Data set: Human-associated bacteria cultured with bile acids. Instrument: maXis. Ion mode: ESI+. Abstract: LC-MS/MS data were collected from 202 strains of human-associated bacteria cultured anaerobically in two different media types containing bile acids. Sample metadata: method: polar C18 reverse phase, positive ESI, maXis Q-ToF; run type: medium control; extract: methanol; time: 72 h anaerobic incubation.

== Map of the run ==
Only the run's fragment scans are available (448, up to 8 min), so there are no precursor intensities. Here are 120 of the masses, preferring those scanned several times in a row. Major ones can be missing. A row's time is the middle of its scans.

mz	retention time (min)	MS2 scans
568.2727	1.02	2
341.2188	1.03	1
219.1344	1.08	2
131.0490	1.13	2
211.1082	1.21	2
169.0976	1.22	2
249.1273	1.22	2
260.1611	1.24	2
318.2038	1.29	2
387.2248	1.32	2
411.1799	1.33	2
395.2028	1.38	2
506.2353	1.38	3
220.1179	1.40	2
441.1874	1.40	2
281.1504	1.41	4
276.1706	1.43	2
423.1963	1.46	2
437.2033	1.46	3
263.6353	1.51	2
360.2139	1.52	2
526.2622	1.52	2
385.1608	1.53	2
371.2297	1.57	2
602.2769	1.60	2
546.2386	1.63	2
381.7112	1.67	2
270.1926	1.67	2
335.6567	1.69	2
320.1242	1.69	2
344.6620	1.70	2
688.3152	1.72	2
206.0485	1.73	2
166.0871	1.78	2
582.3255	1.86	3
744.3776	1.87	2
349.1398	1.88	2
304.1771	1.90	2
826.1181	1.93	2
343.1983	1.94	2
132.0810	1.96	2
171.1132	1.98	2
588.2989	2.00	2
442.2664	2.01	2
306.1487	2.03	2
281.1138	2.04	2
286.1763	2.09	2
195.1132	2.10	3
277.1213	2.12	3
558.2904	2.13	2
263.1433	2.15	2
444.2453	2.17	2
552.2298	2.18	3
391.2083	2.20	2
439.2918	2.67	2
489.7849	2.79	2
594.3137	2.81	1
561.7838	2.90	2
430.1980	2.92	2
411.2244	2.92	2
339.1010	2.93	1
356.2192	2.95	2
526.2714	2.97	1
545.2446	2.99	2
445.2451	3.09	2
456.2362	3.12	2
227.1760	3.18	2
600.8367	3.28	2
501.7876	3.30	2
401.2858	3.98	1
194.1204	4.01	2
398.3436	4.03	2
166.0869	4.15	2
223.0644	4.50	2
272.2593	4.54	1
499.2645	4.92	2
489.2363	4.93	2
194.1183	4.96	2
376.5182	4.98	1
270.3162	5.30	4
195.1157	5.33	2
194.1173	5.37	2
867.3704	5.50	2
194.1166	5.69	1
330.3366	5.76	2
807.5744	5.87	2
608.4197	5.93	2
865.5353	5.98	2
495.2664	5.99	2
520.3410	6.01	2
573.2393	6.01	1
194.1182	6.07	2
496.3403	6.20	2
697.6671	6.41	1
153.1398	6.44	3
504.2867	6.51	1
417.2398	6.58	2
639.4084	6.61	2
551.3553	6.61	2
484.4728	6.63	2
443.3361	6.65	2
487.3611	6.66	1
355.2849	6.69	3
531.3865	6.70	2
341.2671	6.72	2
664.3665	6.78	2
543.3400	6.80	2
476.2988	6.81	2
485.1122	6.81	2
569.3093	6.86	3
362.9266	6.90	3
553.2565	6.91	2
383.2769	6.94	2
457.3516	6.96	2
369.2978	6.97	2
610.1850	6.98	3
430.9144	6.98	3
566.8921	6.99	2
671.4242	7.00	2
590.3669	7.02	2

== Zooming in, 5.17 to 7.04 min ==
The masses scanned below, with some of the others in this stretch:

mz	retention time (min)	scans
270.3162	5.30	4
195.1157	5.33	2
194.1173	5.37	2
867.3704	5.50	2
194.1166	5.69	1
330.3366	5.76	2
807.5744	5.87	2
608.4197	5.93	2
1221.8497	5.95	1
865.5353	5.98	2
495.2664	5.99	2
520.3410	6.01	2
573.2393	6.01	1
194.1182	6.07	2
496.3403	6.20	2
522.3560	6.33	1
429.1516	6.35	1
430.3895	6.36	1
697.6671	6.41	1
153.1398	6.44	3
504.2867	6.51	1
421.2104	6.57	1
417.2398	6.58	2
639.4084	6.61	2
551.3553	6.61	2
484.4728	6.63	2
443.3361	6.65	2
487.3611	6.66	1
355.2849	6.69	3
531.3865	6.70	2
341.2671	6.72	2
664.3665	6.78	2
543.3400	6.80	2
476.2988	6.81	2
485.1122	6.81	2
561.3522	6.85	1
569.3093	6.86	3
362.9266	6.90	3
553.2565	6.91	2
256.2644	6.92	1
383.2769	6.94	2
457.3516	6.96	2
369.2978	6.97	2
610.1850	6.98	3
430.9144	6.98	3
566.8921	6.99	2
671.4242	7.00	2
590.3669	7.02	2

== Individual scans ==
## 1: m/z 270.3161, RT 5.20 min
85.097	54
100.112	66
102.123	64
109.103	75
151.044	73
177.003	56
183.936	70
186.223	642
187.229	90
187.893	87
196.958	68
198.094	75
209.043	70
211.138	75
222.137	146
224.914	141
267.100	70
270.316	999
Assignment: Ion formula probably C18H40N+.

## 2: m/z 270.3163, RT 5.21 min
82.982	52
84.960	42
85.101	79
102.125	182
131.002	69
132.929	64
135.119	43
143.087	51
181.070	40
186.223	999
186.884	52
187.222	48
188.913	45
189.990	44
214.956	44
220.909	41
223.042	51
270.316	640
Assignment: Composition C18H40N+; not identified further. A better scan would help confirm this.

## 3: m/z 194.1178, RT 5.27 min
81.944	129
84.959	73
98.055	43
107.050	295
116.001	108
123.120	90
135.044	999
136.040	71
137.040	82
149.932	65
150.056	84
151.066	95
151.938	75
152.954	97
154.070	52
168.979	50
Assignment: Composition C11H16NO2+; not identified further. A better scan would help confirm this. (p = 0.98).
Peak assignments:
- 135.044 C8H7O2+ loss of C3H9N

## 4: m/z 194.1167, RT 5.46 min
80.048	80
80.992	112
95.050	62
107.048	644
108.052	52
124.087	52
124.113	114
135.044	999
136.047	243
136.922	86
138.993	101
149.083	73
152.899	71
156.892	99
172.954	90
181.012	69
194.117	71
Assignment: Ion formula probably C11H16NO2+. A better scan would help confirm this. (p = 0.89).
Chance of each structure:
- (4-carboxyphenyl)methyl-trimethylazanium, C[N+](C)(C)Cc1ccc(C(=O)O)cc1 as [M]+ (11%)
- 2-phenyl-2-(trimethylazaniumyl)acetate, C[N+](C)(C)C(C(=O)[O-])c1ccccc1 as [M+H]+ (3%)
- C[N+](C)(C)CC(=O)c1ccc(O)cc1 as [M]+ (in silico) (3%)
- something else (83%)
Peak assignments:
- 194.117 C11H16NO2+ precursor
- 135.044 C8H7O2+ loss of C3H9N
- 124.113 C8H14N+ loss of C3H2O2
- 107.048 C7H7O+ loss of C4H9NO

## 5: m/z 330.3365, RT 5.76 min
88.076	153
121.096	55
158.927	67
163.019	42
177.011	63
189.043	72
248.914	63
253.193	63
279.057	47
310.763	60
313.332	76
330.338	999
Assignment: Composition C20H44NO2+; not identified further.

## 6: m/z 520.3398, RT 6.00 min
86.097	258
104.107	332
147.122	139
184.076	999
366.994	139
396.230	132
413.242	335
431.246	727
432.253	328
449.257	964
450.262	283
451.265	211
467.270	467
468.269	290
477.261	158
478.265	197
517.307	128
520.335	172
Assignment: Tentatively the lipid LPC 18:2 (C26H50NO7P, [M+H]+).

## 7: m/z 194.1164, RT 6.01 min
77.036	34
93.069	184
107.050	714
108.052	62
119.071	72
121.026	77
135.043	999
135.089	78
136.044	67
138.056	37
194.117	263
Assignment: Ion formula probably C11H16NO2+. A better scan would help confirm this.

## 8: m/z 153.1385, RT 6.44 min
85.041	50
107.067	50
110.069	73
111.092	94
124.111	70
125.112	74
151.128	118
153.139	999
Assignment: Ion formula probably C9H17N2+.

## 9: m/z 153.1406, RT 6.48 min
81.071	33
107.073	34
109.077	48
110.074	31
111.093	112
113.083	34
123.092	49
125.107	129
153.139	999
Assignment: Neutral losses: C3H6 to 111.093. Fragments with one fitting formula: 123.092 C7H11N2+, 109.077 C6H9N2+, 81.071 C6H9+. No confident formula. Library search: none.

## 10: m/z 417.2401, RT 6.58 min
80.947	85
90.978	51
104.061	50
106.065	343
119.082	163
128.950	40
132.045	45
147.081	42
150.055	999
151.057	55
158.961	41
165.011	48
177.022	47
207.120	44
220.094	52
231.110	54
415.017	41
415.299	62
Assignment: Ion formula probably C23H33N2O5+. A better scan would help confirm this. (p = 0.78).
Peak assignments:
- 150.055 C8H8NO2+
- 147.081 C10H11O+
- 132.045 C8H6NO+
- 119.082 C4H11N2O2+
- 106.065 C7H8N+

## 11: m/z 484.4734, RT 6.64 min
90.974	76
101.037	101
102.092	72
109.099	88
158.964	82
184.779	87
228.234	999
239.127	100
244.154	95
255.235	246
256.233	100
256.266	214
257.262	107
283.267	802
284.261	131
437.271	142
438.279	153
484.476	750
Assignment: Fragments with one fitting formula: 102.092 C5H12NO+. No confident formula. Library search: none.

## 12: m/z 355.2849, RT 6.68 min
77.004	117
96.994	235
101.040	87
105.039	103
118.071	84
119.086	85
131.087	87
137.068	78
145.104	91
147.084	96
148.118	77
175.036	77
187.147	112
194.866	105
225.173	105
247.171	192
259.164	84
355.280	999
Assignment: Fragments with one fitting formula: 119.086 C9H11+. No confident formula. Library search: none.

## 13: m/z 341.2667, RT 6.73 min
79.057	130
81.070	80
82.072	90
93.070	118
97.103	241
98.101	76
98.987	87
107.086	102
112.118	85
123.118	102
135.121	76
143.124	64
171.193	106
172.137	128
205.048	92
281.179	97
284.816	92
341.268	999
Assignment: Ion formula probably C20H37O4+. A better scan would help confirm this.

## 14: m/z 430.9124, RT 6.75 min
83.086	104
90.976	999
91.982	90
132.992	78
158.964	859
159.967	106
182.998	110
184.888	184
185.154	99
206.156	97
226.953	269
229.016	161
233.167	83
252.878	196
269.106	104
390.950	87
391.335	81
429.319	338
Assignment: Reads as salt cluster ion. (p = 0.80)

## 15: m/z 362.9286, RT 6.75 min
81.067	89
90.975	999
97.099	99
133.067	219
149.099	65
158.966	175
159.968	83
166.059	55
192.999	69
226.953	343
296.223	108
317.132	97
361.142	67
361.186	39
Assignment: Reads as salt cluster ion. (p = 0.97)

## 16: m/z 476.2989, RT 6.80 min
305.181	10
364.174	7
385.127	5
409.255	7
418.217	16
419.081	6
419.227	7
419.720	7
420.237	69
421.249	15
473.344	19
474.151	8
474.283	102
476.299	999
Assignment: Ion formula probably C25H43NNaO6+. A better scan would help confirm this.

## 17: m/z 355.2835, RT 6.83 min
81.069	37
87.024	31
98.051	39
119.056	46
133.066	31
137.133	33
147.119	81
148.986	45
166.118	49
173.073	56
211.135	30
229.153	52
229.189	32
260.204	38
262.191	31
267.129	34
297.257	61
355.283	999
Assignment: Ion formula probably C21H39O4+. A better scan would help confirm this.

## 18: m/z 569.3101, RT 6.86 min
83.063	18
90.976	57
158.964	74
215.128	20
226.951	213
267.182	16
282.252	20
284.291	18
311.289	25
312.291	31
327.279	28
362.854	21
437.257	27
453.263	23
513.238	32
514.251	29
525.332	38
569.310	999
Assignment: Ion formula probably C31H46NaO8+. A better scan would help confirm this.

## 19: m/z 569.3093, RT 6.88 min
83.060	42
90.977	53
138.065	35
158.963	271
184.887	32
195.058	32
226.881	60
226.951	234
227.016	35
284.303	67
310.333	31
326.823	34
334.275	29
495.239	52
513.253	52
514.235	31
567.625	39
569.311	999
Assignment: Ion formula probably C31H46NaO8+. A better scan would help confirm this.

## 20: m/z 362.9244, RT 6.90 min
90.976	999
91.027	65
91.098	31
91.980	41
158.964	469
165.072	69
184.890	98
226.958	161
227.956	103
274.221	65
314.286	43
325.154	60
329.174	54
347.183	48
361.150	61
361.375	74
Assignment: Reads as salt cluster ion. (p = 0.80)

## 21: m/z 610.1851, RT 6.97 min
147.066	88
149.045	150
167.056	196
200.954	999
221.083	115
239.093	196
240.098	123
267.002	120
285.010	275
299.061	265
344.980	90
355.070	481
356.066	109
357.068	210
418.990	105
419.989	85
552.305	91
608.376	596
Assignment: Reads as siloxane background ion. (p = 0.95)

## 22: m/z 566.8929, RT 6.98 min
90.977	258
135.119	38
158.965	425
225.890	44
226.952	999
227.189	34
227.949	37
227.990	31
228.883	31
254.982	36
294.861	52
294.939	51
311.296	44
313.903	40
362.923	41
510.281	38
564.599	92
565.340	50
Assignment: Reads as salt cluster ion. (p = 0.80)

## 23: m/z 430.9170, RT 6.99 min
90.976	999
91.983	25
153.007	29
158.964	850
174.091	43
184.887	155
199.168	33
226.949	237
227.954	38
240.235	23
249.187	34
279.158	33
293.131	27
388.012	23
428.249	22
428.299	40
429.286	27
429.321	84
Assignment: Reads as salt cluster ion. (p = 0.84)

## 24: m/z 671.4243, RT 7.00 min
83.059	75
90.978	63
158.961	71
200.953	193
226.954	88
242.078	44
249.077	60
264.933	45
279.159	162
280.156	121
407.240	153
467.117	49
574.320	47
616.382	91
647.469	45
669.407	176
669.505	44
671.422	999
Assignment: Candidate ion formulas, none certain: C36H60N2NaO8+ 0.10. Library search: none.

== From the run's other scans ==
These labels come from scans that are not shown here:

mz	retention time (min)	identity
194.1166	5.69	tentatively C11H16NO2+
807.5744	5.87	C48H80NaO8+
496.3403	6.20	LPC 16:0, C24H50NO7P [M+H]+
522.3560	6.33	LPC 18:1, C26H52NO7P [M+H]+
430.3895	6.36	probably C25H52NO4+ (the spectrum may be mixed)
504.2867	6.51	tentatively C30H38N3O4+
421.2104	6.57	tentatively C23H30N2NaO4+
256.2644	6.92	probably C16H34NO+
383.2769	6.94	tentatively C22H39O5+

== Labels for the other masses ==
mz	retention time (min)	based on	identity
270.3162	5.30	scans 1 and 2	tentatively C18H40N+
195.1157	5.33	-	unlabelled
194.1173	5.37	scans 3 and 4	probably C11H16NO2+
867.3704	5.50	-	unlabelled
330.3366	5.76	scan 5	probably C20H44NO2+
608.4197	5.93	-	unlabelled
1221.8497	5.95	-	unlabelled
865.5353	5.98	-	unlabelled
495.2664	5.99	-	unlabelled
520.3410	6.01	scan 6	tentatively LPC 18:2, C26H50NO7P [M+H]+
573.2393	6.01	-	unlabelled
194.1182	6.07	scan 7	tentatively C11H16NO2+
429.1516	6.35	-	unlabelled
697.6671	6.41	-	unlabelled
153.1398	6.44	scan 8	tentatively C9H17N2+
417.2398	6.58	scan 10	tentatively C23H33N2O5+
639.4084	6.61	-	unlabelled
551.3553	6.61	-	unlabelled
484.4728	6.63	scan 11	unlabelled
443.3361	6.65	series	probably a PEG-type polymer or detergent, in a series with steps of C2H4O
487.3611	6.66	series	probably a PEG-type polymer or detergent, in a series with steps of C2H4O
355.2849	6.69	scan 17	tentatively C21H39O4+, in a PEG-type series, so probably a contaminant
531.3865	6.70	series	probably a PEG-type polymer or detergent, in a series with steps of C2H4O
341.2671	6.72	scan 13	tentatively C20H37O4+
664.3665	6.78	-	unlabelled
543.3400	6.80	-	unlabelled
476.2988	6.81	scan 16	tentatively C25H43NNaO6+
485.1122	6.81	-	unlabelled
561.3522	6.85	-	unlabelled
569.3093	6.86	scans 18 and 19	tentatively C31H46NaO8+
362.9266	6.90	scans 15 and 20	probably a salt cluster ion
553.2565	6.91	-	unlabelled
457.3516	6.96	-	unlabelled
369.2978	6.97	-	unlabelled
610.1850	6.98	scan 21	probably a siloxane background ion
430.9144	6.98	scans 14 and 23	probably a salt cluster ion
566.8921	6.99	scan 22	probably a salt cluster ion
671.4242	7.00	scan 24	unlabelled
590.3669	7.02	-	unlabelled